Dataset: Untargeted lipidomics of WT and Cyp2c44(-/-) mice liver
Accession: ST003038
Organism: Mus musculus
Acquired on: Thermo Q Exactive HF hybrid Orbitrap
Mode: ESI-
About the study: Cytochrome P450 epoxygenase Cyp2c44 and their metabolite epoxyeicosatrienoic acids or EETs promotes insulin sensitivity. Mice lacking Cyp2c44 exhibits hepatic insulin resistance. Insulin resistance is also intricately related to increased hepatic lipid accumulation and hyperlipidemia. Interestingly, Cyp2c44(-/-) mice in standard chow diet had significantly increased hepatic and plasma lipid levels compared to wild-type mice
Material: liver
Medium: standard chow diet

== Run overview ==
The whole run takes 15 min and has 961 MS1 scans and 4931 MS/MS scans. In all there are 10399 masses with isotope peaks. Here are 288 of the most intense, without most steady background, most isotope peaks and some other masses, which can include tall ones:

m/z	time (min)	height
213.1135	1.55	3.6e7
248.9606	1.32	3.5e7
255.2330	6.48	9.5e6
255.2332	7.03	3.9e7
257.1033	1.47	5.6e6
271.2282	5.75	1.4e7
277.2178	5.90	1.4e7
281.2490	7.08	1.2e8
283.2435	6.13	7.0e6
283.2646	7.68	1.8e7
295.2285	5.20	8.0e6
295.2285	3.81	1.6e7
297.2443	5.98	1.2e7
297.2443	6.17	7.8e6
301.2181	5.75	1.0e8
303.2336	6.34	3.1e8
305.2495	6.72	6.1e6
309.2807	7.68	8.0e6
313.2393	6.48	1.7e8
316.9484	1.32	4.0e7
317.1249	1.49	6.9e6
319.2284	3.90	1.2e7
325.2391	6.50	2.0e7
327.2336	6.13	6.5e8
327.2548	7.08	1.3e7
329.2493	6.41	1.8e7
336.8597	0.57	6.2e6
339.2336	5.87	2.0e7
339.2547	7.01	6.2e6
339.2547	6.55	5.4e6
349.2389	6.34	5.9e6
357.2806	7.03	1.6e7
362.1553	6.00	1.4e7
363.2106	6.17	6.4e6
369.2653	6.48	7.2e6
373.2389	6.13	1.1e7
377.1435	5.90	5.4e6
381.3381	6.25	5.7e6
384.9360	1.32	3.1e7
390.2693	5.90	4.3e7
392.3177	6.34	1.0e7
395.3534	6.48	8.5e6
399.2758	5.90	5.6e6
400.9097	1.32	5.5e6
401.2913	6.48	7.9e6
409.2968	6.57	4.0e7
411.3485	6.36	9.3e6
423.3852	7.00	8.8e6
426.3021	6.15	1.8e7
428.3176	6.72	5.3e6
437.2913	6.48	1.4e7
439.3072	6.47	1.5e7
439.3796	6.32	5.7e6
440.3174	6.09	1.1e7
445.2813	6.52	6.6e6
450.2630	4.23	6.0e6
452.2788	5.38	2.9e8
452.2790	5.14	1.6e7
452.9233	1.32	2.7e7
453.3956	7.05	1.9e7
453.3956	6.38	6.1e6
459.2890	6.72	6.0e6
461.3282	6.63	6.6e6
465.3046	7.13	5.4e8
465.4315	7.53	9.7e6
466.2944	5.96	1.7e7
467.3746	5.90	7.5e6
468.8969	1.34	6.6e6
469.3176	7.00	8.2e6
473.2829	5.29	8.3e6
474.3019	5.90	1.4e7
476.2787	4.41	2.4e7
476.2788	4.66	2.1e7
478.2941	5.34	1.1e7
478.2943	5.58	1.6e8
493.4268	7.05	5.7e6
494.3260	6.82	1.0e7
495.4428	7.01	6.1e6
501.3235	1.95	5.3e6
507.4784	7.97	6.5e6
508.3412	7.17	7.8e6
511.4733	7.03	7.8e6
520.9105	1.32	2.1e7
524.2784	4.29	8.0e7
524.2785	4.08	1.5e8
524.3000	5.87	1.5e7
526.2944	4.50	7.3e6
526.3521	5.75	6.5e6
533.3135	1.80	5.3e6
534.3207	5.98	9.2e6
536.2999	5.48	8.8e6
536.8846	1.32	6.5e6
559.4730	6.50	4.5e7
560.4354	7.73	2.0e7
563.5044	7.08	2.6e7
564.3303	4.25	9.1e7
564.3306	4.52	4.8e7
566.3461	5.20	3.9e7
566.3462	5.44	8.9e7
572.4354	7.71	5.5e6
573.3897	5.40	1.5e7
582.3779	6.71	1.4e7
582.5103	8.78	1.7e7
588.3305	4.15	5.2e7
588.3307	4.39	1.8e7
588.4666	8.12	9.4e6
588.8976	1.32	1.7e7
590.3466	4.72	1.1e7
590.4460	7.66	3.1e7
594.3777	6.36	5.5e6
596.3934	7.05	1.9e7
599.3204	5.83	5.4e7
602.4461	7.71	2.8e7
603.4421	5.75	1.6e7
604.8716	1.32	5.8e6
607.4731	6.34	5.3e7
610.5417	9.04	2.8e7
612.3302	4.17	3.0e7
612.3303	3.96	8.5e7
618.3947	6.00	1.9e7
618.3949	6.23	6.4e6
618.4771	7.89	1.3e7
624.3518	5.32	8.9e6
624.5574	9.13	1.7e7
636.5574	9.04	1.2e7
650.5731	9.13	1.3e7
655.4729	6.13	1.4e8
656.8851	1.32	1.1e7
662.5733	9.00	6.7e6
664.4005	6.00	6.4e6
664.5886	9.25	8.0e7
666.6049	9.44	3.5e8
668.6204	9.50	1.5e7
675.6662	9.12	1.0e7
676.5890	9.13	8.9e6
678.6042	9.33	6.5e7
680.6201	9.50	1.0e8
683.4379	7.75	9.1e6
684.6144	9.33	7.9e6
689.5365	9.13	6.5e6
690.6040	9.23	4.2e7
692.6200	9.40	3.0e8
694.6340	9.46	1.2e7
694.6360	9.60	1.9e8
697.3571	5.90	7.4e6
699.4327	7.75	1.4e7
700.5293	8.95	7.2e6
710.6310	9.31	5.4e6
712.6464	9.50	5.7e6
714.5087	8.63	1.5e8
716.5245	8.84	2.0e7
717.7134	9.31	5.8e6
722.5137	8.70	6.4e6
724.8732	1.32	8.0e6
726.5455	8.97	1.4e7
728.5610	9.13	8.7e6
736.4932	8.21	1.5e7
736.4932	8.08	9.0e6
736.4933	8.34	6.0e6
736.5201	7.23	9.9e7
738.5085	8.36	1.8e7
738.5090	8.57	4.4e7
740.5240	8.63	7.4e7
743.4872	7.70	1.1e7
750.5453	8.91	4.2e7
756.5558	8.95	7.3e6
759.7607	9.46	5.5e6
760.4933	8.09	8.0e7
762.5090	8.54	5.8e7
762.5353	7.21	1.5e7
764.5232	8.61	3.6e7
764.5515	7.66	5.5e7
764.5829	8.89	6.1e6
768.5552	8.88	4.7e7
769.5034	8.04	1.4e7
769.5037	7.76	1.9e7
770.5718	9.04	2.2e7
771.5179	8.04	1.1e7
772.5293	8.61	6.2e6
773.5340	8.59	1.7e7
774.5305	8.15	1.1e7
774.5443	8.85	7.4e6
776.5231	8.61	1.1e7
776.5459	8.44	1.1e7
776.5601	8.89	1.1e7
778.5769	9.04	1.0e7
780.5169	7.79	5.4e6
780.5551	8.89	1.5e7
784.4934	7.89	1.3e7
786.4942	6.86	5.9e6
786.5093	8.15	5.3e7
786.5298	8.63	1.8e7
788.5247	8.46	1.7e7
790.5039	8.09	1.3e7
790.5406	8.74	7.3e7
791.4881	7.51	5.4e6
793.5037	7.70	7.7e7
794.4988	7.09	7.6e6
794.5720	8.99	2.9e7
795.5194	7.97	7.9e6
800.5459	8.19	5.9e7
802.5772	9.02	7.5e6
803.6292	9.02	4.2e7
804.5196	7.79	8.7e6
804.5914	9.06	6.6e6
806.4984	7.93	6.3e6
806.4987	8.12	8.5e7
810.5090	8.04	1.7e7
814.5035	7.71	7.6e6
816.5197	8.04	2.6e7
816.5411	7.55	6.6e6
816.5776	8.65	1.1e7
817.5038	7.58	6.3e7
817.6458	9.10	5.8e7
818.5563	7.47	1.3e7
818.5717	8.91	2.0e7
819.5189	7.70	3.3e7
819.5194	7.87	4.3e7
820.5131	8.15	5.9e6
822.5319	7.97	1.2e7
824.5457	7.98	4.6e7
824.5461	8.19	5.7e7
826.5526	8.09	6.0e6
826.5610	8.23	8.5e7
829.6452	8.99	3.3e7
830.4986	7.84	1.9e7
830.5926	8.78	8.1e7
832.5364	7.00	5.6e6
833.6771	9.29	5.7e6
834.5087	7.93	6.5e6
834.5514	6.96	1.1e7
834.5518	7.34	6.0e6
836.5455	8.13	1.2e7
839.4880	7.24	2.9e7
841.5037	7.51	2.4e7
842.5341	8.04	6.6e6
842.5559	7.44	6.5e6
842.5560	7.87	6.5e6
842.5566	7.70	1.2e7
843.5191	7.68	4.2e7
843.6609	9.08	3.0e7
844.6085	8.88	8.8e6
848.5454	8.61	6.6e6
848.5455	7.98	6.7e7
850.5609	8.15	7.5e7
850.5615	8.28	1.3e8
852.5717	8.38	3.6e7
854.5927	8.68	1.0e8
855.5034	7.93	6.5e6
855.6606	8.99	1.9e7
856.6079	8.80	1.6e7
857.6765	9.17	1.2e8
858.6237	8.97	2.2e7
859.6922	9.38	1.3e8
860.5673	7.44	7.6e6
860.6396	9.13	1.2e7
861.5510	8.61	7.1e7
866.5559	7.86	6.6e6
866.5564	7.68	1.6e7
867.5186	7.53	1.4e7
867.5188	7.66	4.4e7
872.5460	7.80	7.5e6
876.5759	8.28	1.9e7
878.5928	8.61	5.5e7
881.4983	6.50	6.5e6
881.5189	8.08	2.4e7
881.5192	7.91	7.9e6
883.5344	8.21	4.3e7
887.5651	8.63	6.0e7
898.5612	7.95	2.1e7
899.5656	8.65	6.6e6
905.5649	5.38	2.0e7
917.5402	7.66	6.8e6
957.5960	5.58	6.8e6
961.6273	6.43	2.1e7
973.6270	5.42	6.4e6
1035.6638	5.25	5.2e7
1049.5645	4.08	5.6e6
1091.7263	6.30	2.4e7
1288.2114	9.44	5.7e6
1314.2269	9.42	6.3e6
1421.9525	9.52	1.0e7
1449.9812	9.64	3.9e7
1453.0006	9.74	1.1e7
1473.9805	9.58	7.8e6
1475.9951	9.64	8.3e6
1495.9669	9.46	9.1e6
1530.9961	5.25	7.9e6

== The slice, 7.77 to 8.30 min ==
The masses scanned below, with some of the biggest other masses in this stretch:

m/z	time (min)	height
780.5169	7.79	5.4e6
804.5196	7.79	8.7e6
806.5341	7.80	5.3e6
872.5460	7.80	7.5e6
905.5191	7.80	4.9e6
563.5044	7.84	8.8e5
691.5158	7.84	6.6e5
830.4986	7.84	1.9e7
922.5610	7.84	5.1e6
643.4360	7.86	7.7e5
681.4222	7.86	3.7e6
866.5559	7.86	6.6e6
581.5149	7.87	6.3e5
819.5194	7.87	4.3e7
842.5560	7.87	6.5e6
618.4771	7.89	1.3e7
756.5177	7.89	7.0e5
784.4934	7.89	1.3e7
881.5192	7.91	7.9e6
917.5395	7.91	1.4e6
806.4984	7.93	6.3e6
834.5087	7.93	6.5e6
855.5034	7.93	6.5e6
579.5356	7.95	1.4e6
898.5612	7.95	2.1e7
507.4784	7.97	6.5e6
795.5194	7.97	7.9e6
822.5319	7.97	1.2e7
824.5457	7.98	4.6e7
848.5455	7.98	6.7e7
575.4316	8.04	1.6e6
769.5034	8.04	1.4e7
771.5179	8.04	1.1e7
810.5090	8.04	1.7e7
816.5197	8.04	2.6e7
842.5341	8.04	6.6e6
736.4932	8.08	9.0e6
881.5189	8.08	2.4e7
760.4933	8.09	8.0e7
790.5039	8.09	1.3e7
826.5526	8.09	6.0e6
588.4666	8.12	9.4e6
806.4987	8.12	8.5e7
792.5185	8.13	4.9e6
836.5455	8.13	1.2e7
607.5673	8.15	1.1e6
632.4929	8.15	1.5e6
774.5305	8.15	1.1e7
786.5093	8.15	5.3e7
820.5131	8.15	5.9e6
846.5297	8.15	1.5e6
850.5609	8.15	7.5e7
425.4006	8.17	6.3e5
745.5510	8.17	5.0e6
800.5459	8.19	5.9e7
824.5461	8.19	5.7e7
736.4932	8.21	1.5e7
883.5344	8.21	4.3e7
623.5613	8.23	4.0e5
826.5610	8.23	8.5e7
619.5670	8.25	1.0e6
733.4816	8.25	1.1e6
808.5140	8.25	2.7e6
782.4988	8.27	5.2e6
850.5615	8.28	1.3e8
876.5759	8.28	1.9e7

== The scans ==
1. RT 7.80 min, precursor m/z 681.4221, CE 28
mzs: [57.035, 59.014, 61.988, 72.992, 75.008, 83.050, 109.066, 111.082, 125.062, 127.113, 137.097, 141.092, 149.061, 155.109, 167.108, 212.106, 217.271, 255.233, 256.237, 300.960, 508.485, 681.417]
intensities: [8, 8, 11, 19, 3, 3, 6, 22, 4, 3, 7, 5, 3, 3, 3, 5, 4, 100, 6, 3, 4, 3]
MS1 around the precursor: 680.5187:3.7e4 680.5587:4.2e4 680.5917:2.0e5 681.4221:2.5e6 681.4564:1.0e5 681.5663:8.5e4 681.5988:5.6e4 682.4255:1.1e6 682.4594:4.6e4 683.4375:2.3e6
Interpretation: By mass alone: 137.097 C9H13O-, 111.082 C7H11O-, 109.066 C7H9O-, 59.014 C2H3O2-, 57.035 C3H5O-.

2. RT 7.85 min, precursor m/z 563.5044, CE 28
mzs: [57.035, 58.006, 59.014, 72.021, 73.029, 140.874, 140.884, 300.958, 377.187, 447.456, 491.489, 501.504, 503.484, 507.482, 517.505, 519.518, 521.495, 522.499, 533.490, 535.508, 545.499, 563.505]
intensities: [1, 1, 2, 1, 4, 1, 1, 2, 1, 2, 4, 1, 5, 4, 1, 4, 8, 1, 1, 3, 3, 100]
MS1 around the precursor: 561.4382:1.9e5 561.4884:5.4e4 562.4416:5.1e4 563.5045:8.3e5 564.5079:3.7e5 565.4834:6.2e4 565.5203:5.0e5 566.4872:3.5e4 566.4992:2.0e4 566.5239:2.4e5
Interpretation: Assigned product ions: 521.495 C34H65O3-, 503.484 C34H63O2-, 73.029 C3H5O2-. Composition C36H67O4-; not identified further.

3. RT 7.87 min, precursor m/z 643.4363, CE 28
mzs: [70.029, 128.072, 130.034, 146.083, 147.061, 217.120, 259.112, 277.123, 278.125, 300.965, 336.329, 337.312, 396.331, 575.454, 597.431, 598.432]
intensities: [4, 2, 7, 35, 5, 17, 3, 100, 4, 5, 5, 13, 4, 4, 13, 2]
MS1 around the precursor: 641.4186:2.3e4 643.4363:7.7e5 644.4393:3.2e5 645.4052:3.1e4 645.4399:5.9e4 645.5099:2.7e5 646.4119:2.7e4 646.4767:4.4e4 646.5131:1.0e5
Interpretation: Fragment formulas: 217.120 C9H17N2O4-, 146.083 C6H12NO3-. Ion formula probably C34H63N2O7S-. Estimated probability 0.89.

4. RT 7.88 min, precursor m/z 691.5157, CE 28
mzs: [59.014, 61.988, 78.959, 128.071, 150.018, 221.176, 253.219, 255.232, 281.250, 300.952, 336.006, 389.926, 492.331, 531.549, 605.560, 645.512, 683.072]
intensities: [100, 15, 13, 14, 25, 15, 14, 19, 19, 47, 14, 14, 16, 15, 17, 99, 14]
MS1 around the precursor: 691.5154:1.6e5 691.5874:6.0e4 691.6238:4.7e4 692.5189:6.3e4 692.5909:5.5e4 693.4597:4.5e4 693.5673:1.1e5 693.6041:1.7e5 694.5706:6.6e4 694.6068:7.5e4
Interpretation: Fragments: 645.512 C40H69O6-, 281.250 C18H33O2-, 221.176 C11H25O4-, 59.014 C2H3O2-. Ion formula probably C41H71O8-. Estimated probability 0.79.

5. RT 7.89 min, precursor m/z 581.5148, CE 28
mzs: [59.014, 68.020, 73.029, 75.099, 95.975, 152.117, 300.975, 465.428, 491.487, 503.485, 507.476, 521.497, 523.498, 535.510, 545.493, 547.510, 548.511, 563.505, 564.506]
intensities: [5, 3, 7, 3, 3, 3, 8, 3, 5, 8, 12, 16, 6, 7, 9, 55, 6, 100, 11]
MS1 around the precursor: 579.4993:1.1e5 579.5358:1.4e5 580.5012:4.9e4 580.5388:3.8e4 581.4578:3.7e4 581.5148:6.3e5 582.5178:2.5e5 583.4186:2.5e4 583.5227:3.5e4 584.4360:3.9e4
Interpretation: Candidate ion formulas, none certain: C36H69O5- 0.95. Neutral losses: H2O to 563.505.

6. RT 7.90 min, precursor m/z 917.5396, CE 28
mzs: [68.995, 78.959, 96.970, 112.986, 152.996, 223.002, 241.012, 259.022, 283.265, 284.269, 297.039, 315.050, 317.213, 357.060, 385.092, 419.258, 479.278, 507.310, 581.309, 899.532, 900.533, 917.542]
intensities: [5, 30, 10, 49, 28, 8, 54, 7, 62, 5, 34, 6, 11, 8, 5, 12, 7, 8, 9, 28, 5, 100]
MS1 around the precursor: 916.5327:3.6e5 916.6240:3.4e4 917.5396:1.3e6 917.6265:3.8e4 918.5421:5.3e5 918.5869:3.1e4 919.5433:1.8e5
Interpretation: Assigned product ions: 899.532 C47H80O14P-, 297.039 C9H14O9P-, 283.265 C18H35O2-, 241.012 C6H10O8P-, 152.996 C3H6O5P-, 78.959 O3P-. Likely the lipid PI 38:4;O2 (C47H83O15P, [M-H]-). Estimated probability 0.84.

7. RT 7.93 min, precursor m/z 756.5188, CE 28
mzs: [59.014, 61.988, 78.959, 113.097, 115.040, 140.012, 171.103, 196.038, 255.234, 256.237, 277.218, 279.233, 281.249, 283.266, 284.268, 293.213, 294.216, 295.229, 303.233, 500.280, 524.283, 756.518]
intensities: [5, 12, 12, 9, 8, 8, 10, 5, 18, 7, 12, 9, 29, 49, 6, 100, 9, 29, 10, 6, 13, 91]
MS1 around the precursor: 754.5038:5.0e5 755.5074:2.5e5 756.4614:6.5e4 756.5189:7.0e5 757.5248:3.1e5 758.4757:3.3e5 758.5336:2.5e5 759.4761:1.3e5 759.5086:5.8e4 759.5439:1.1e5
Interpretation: Assigned ions: 293.213 C18H29O3-, 283.266 C18H35O2-, 281.249 C18H33O2-. Composition C41H75NO9P-; not identified further. Estimated probability 0.94. Class: Glycerophospholipids.

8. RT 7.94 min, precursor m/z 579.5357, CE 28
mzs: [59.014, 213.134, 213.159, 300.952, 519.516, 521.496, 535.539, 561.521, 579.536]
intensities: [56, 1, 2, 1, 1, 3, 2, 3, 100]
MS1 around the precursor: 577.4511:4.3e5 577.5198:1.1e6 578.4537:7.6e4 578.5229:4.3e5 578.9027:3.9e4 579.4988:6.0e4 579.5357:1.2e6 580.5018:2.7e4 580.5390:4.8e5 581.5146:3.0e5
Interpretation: Candidate ion formulas, none certain: C37H71O4- 0.93. The first would be C37H72O4 as [M-H]-. Under C37H71O4-: assigned product ions: 521.496 C34H65O3-, 59.014 C2H3O2-.

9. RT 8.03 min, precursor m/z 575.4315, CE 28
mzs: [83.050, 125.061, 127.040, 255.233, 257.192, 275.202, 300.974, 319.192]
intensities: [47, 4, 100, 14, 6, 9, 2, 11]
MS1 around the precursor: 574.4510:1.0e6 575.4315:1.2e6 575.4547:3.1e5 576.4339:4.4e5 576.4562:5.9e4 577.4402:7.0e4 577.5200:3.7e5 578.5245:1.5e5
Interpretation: Assigned ions: 319.192 C19H27O4-, 255.233 C16H31O2-, 127.040 C6H7O3-, 83.050 C5H7O-. Formula C35H60O6 ([M-H]-), rings plus double bonds: 6. No structure assigned.

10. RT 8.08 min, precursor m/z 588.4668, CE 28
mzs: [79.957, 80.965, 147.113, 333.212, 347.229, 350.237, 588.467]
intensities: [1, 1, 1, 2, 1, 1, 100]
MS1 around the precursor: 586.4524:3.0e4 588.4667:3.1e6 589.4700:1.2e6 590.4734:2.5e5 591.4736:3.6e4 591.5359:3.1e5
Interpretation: Peaks explained: 333.212 C17H33O4S-, 80.965 HO3S-. Likely formula C33H67NO5S ([M-H]-, ion C33H66NO5S-). Estimated probability 0.96. Class: Fatty Acyls.
Chance of each structure for C33H67NO5S [M-H]-: 2-(hexadecanoylamino)-3-hydroxyheptadecane-1-sulfonic acid, CCCCCCCCCCCCCCCC(=O)NC(CS(=O)(=O)O)C(O)CCCCCCCCCCCCCC, p=0.26; CC(C)CCCCCCCCCCCCC(=O)NC(CS(=O)(=O)O)C(O)CCCCCCCCCCCC(C)C (in silico), p=0.03; other, p=0.71

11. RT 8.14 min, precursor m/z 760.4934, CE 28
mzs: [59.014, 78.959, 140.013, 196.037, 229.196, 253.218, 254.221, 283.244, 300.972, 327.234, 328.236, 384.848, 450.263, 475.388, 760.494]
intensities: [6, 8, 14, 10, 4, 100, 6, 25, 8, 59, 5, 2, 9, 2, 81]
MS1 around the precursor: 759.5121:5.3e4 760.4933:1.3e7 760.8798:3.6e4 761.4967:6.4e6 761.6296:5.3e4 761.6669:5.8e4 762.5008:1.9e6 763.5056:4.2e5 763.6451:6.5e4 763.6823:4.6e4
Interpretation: Assigned ions: 327.234 C22H31O2-, 253.218 C16H29O2-. Fragments are those of a phosphatidylethanolamine. Mass fits PE 16:1_22:6, C43H72NO8P, as [M-H]-.

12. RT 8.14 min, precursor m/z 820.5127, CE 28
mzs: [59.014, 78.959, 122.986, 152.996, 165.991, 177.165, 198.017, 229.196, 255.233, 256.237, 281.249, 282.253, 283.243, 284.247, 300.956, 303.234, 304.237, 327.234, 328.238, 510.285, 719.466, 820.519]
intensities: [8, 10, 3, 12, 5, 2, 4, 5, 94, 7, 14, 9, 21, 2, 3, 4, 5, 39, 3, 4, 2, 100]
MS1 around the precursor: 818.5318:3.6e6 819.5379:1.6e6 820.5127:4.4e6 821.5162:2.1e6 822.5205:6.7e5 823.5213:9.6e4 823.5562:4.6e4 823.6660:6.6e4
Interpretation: Peaks explained: 327.234 C22H31O2-, 283.243 C21H31-, 255.233 C16H31O2-, 78.959 O3P-. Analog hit: PE 38:6 | [M-H]- | delta +58.0055 | +C2H2O2. 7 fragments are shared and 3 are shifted. Likely C45H76NO10P, observed as [M-H]-. The scaffold is a hypothesis.

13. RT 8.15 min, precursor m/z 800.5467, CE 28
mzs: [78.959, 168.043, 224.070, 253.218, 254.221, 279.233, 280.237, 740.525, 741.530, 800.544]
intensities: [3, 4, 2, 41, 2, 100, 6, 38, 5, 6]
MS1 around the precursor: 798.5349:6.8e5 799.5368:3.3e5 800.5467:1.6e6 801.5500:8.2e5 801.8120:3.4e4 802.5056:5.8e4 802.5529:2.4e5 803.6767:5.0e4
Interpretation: Assigned ions: 740.525 C41H75NO8P-, 279.233 C18H31O2-, 253.218 C16H29O2-. Level 3: PC 16:1_18:2 | C42H78NO8P | [M+HCOO]-.

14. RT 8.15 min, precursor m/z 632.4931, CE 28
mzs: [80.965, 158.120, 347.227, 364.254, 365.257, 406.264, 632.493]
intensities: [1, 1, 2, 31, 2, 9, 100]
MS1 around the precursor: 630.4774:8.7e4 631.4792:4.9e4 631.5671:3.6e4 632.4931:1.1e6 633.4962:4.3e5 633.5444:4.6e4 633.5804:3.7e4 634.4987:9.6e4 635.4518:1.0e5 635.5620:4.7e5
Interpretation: Assigned product ions: 406.264 C20H40NO5S-, 364.254 C18H38NO4S-. Ion formula probably C35H70NO6S-. Estimated probability 0.83. Class: Fatty Acyls.

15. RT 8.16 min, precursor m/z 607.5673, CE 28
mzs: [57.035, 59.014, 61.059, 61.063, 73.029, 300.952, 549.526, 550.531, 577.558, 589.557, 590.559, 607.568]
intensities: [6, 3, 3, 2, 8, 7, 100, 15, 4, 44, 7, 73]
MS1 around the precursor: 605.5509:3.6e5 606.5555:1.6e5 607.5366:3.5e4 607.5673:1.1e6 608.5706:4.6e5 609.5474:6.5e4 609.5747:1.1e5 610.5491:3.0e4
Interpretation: Peaks explained: 589.557 C39H73O3-, 549.526 C36H69O3-, 73.029 C3H5O2-, 57.035 C3H5O-. Likely formula C39H76O4 ([M-H]-, ion C39H75O4-). Estimated probability 0.89.

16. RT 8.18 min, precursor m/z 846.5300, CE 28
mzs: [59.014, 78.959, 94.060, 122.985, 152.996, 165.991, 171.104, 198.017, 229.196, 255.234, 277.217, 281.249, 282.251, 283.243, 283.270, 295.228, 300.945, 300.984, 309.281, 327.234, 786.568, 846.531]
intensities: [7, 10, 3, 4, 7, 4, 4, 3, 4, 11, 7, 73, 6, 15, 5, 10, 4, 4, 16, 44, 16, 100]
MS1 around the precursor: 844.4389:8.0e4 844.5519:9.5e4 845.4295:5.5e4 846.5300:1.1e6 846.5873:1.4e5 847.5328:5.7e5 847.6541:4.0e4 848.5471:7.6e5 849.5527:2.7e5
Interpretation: Composition C45H78NNaO10P-; not identified further. This ion alone may not settle the call. Estimated probability 0.98.

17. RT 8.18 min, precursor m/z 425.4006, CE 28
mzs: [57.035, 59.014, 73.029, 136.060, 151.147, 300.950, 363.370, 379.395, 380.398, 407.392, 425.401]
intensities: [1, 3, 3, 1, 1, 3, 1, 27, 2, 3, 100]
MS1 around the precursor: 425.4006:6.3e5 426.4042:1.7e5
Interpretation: Peaks explained: 379.395 C26H51O-, 73.029 C3H5O2-, 59.014 C2H3O2-. Composition C27H53O3-; not identified further. Estimated probability 1.00. Class: Fatty Acyls.

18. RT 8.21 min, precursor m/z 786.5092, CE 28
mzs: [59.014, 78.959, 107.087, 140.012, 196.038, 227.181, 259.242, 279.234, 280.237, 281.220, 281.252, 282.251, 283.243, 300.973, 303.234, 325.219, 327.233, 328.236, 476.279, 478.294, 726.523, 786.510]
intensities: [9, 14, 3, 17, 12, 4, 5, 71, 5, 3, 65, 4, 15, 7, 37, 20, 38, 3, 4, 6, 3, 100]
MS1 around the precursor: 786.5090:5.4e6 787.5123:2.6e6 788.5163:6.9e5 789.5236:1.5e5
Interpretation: Fragment formulas: 327.233 C22H31O2-, 325.219 C22H29O2-, 303.234 C20H31O2-, 279.234 C18H31O2-. [M-H]- of PE 40:8, C45H74NO8P (rule-based lipid annotation).

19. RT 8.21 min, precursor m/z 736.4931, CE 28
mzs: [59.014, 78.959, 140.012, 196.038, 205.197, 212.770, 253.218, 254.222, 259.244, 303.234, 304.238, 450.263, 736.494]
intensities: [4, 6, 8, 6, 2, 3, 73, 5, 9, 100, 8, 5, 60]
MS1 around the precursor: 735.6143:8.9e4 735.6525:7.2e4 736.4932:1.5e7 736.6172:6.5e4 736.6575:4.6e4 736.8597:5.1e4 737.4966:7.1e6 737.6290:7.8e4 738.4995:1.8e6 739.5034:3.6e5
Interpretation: Assigned ions: 303.234 C20H31O2-, 259.244 C19H31-, 253.218 C16H29O2-, 196.038 C5H11NO5P-, 140.012 C2H7NO4P-, 78.959 O3P-. Fragments are those of a phosphatidylethanolamine. Mass fits PE 16:1_20:4, C41H72NO8P, as [M-H]-.

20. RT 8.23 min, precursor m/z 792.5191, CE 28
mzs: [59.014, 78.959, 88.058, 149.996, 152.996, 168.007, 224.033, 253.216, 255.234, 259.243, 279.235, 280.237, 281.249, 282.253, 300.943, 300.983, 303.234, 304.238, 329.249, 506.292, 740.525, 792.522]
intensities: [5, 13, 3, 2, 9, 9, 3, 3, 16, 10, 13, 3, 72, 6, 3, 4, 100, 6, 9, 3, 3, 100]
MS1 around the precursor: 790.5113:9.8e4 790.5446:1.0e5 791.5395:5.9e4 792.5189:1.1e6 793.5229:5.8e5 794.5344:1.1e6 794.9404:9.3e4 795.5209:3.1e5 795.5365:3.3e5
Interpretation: Peaks explained: 329.249 C22H33O2-, 303.234 C20H31O2-, 281.249 C18H33O2-, 259.243 C19H31-, 255.234 C16H31O2-, 168.007 C3H7NO5P-. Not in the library, but it fragments like PE 38:5 offset by +27.9949 = +CO. (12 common, 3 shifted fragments) So [M-H]- of C44H76NO9P. The link is tentative.

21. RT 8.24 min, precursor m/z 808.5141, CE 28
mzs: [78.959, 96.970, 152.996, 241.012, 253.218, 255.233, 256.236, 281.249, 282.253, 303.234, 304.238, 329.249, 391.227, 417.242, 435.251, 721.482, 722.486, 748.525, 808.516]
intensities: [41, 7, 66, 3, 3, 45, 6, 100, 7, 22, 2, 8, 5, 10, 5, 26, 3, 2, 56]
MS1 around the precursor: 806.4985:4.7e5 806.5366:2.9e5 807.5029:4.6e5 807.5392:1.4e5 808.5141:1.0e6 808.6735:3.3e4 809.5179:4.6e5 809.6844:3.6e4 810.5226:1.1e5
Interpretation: Assigned ions: 281.249 C18H33O2-, 255.233 C16H31O2-, 152.996 C3H6O5P-. [M-H]- of PS 38:5, C44H76NO10P (rule-based lipid annotation).

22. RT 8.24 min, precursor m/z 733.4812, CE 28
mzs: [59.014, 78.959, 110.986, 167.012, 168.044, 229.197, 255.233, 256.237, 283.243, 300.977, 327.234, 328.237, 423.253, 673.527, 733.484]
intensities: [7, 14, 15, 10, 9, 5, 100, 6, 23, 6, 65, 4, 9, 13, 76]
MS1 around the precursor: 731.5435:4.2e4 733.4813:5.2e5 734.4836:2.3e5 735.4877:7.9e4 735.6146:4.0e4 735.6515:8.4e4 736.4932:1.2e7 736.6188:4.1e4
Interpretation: Assigned product ions: 327.234 C22H31O2-, 283.243 C21H31-, 255.233 C16H31O2-, 110.986 CH4O4P-. Composition C42H70O8P-; not identified further. Estimated probability 0.99. Class: Glycerophospholipids.

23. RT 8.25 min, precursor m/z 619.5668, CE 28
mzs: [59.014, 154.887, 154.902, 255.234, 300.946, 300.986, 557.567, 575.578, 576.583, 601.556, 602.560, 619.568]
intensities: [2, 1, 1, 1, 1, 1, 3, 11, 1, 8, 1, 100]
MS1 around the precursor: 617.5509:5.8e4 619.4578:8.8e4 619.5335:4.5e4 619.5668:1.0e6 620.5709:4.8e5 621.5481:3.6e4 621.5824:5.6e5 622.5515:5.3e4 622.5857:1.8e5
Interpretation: Assigned product ions: 601.556 C40H73O3-, 575.578 C39H75O2-, 557.567 C39H73O-, 59.014 C2H3O2-. Likely formula C40H76O4 ([M-H]-, ion C40H75O4-). Estimated probability 0.78. Class: Fatty Acyls.

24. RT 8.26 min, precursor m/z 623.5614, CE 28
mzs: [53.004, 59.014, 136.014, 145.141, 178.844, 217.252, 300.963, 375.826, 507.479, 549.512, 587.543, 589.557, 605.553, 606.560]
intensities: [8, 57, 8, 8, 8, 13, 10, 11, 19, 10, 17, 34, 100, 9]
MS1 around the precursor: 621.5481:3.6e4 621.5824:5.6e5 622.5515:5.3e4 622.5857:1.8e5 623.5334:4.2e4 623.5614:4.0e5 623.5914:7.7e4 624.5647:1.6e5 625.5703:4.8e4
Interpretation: Peaks explained: 605.553 C39H73O4-, 587.543 C39H71O3-, 507.479 C33H63O3-, 59.014 C2H3O2-, 53.004 C3HO-. Ion formula probably C39H75O5-. Estimated probability 0.70.

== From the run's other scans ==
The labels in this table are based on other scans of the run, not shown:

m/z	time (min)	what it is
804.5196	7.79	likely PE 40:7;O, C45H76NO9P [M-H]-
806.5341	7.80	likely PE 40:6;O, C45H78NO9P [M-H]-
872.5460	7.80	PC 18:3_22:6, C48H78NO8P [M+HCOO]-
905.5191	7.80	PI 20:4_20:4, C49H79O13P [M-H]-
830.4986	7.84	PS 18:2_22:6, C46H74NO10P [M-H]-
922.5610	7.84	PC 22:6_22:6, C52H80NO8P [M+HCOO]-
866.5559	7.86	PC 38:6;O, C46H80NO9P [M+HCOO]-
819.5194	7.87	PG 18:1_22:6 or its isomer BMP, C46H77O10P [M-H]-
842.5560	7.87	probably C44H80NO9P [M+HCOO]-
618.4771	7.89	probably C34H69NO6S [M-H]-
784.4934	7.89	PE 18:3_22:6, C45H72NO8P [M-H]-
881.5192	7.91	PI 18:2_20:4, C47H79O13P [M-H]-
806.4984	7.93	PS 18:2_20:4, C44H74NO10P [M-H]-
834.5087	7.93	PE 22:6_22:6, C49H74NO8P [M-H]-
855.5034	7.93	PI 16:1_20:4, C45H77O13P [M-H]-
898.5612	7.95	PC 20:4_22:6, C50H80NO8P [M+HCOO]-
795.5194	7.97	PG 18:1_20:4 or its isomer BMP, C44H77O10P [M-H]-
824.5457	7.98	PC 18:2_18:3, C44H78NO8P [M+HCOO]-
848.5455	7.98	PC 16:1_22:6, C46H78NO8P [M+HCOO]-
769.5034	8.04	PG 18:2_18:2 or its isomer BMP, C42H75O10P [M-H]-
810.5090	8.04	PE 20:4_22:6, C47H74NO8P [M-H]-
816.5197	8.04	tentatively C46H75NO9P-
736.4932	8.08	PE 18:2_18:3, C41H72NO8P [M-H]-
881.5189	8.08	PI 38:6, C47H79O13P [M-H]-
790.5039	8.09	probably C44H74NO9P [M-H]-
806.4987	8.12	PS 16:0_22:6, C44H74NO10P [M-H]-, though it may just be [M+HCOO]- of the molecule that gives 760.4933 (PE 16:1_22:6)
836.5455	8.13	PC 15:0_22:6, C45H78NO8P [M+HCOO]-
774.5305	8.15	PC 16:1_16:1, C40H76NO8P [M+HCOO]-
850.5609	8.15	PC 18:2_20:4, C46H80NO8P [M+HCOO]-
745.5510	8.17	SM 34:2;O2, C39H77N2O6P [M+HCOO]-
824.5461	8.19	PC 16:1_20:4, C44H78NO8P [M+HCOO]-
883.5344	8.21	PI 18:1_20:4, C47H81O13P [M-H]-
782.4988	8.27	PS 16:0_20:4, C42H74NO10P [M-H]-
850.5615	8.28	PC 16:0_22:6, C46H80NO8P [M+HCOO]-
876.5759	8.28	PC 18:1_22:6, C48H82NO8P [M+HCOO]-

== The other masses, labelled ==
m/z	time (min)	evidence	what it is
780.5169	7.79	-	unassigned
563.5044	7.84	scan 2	probably C36H67O4-
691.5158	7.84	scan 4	tentatively C41H71O8-
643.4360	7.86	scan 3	tentatively C34H63N2O7S-
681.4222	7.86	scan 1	unassigned
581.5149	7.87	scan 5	unassigned
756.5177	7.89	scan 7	C41H75NO9P-
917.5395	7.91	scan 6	likely PI 38:4;O2, C47H83O15P [M-H]-
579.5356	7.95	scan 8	unassigned
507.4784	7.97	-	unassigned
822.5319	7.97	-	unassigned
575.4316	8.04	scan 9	probably C35H60O6 [M-H]-
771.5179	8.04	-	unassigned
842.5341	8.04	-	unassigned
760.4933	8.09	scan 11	PE 16:1_22:6, C43H72NO8P [M-H]-
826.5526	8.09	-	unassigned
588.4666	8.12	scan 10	probably C33H67NO5S [M-H]-
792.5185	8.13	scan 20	probably C44H76NO9P [M-H]-
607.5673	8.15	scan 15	probably C39H76O4 [M-H]-
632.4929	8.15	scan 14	tentatively C35H70NO6S-
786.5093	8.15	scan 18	PE 40:8, C45H74NO8P [M-H]-
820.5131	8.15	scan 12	probably C45H76NO10P [M-H]-
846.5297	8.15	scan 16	probably C45H78NNaO10P-
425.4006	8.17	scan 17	C27H53O3-
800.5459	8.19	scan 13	PC 16:1_18:2, C42H78NO8P [M+HCOO]-
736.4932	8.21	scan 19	PE 16:1_20:4, C41H72NO8P [M-H]-
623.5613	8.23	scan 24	tentatively C39H75O5-
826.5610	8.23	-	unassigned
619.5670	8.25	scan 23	probably C40H76O4 [M-H]-
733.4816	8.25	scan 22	C42H70O8P-
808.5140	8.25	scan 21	PS 38:5, C44H76NO10P [M-H]-